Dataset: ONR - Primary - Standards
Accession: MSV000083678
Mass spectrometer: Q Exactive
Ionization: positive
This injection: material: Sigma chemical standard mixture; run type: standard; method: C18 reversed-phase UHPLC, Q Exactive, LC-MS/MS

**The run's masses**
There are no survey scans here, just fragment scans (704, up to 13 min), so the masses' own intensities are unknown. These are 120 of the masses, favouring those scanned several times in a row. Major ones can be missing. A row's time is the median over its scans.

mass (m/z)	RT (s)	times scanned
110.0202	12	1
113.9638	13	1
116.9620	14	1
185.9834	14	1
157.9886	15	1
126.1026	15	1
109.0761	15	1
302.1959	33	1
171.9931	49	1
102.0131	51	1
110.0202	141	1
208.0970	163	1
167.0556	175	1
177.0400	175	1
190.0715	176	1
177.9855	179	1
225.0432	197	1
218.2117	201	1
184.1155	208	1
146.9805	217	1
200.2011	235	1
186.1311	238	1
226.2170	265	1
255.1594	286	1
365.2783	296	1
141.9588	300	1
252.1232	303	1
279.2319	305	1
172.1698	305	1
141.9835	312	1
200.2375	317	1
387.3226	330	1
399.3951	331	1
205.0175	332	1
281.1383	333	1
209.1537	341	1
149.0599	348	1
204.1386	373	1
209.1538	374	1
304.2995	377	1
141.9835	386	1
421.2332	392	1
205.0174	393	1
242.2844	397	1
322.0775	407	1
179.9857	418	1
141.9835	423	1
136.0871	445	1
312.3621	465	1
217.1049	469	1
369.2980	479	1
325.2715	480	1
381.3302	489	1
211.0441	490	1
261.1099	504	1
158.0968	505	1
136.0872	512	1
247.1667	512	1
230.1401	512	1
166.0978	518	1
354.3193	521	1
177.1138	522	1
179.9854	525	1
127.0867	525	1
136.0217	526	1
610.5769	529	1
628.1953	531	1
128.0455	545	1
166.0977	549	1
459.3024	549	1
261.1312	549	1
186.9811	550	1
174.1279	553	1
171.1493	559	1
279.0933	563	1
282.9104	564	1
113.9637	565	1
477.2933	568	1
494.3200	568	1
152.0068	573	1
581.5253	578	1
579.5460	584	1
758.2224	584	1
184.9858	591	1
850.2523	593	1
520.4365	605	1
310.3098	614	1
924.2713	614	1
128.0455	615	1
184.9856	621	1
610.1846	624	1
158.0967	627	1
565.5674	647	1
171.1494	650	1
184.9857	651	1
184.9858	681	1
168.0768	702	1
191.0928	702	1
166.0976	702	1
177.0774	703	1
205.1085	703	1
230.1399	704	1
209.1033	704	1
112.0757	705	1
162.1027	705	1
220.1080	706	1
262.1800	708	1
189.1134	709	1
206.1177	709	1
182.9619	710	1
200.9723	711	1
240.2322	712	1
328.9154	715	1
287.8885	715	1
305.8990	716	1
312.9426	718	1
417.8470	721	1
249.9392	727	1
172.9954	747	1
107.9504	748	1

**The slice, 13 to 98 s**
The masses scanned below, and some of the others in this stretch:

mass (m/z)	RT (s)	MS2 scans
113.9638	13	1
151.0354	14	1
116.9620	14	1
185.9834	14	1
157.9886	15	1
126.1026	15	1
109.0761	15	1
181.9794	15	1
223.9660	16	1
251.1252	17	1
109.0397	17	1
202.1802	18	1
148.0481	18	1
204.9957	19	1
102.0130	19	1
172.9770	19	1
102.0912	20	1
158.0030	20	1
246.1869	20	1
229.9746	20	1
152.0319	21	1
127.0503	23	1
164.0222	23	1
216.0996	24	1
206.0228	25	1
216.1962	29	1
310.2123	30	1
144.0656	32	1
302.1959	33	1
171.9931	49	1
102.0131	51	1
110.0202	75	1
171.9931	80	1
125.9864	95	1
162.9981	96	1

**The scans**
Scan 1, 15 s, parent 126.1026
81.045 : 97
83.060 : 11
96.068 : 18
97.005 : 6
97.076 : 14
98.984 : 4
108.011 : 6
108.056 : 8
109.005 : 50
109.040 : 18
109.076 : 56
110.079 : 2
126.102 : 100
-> Likely formula C6H11N3 ([M+H]+, ion C6H12N3+). (p = 0.96).
Ranked candidates for C6H11N3 [M+H]+:
  1-Methylhistamine, Cn1cnc(CCN)c1: 0.43
  other: 0.57
Assigned peaks:
  81.045: C4H5N2+ loss of C2H7N
  83.060: C4H7N2+ loss of C2H5N
  97.076: C5H9N2+ loss of CH3N
  109.076: C6H9N2+ loss of NH3
  126.102: precursor

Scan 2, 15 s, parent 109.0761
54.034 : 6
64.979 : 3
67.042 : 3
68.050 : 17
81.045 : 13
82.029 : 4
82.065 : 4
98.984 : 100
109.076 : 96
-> Comes out with scan 1, and the two masses fit one molecule, C6H11N3, as [M+H]+ there and [M+H-NH3]+ here. The ion is then C6H9N2+.

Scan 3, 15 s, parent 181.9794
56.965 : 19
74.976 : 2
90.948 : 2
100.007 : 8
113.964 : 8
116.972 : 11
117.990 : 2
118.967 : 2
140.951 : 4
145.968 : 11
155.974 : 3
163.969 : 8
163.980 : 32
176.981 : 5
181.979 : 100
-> Reads as inorganic or metal-containing ion. (p = 0.65)

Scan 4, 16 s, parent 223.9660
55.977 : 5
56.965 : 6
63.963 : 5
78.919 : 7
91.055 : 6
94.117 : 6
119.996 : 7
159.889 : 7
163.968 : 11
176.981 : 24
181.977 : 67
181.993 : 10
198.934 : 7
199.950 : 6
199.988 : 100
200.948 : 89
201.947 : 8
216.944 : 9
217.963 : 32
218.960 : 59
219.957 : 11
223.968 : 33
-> Reads as inorganic or metal-containing ion. (p = 0.65)

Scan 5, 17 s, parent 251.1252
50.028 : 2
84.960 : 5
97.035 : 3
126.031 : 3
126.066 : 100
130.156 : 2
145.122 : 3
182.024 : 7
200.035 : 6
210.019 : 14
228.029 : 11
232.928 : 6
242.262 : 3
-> Ion formula probably C9H19N2O6+. May be an in-source fragment.

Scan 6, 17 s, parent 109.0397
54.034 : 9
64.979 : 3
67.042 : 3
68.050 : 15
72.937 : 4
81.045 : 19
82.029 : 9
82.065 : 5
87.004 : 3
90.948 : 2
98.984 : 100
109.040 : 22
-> Ion formula probably C5H5N2O+. The call may need more than this one scan.

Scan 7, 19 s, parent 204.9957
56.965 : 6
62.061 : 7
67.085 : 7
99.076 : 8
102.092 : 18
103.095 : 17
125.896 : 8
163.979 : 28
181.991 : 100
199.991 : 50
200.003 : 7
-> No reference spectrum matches. No formula scored well.

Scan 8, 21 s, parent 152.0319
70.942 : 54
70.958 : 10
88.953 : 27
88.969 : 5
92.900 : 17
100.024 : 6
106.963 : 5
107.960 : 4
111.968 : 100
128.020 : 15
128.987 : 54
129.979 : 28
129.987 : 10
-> Reads as inorganic or metal-containing ion. (p = 0.65)

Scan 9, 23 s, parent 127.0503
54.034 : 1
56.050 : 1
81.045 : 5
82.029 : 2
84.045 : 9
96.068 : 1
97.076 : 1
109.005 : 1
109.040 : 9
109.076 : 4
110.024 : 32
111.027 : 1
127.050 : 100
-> C5H6N2O2, seen as [M+H]+. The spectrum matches Thymine, Cc1cnc(O)nc1O (MSI level 2). No standard was run, so an isomer is possible.
Assigned peaks:
  54.034: C3H4N+ loss of C2H3NO2
  56.050: C3H6N+ loss of C2HNO2
  81.045: C4H5N2+ loss of CH2O2
  82.029: C4H4NO+ loss of CH3NO
  84.045: C4H6NO+ loss of HNCO
  109.040: C5H5N2O+ loss of H2O
  110.024: C5H4NO2+ loss of NH3
  127.050: precursor

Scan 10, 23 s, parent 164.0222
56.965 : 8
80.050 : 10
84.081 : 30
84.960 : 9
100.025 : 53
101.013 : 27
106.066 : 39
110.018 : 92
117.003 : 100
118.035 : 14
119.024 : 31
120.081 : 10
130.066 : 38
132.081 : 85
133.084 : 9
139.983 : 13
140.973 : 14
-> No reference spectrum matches. No formula scored well.

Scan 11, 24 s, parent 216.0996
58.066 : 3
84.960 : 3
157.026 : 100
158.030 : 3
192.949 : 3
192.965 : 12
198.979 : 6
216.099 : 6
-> The ion is C11H15NNaO2+. This ion alone may not settle the call. (p = 0.98).
Assigned peaks:
  157.026: C8H6NaO2+ loss of C3H9N
  216.099: precursor

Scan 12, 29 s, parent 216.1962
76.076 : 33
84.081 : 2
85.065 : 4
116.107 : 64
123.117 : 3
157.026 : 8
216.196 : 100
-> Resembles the [M+H]+ spectrum of 4-Hydroxy-1-(2-hydroxyethyl)-2,2,6,6-tetramethylpiperidine (CC1(C)CC(O)CC(C)(C)N1CCO, m/z 202.1802); the precursor differs by +CH2. Likely C12H25NO2, observed as [M+H]+. The link is tentative.
Assigned peaks:
  76.076: C3H10NO+
  84.081: C5H10N+
  85.065: C5H9O+
  116.107: C6H14NO+
  123.117: C9H15+
  216.196: precursor

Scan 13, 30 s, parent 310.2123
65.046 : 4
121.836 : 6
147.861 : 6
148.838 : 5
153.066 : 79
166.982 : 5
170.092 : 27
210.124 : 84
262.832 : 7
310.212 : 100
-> Ion formula probably C16H28N3O3+. (p = 0.52).
Assigned peaks:
  153.066: C7H9N2O2+
  170.092: C7H12N3O2+
  210.124: C10H16N3O2+
  310.212: precursor

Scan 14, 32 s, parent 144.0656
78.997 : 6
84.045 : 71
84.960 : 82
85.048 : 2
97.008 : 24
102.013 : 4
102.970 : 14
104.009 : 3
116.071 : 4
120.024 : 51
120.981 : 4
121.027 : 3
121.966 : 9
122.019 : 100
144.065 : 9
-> Ion formula probably C6H10NO3+. The call may need more than this one scan. Some main peaks are unassigned, so the spectrum may be mixed.

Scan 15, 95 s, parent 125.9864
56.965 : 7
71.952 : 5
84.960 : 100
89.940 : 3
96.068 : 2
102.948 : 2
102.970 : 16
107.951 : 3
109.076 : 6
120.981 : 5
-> Reads as calcium adduct ion (CaC3H4NO2+). (p = 0.65)

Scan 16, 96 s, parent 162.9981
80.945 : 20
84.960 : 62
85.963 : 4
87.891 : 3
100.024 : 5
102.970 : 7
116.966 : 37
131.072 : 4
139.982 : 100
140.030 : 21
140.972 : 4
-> Reads as inorganic or metal-containing ion. (p = 0.80)

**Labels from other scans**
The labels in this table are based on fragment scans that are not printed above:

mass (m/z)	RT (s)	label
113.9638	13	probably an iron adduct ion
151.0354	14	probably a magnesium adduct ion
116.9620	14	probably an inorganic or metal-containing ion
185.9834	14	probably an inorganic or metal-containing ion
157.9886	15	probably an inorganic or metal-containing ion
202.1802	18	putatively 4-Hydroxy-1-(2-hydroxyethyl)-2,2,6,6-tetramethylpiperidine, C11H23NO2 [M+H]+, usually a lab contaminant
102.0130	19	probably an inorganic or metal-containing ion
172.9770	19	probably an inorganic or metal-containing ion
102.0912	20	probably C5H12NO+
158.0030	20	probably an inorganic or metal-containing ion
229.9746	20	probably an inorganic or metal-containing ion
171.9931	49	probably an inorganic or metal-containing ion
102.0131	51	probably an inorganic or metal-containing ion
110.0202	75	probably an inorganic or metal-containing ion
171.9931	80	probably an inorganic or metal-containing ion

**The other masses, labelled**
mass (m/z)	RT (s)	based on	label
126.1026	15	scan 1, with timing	probably [M+NH4]+ of the molecule that gives 109.0761 (C6H8N2)
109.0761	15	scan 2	probably C6H8N2 [M+H]+
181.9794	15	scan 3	probably an inorganic or metal-containing ion
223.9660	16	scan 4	probably an inorganic or metal-containing ion
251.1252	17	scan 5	tentatively C9H19N2O6+
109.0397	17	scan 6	tentatively C5H5N2O+
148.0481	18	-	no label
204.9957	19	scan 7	no label
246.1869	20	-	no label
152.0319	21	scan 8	probably an inorganic or metal-containing ion
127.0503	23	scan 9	putatively Thymine, C5H6N2O2 [M+H]+
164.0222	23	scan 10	no label
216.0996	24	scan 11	probably C11H15NNaO2+
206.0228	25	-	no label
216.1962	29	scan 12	probably C12H25NO2 [M+H]+
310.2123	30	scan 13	tentatively C16H28N3O3+
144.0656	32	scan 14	tentatively C6H10NO3+ (the spectrum may be mixed)
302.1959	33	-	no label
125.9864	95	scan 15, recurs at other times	probably a calcium adduct ion (perhaps background, or a peak's tail)
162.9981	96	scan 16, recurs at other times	probably an inorganic or metal-containing ion (perhaps background, or a peak's tail)

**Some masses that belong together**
- At 15 s, 2 masses probably come from one molecule, C6H8N2: 109.0761 [M+H]+ and 126.1026 [M+NH4]+.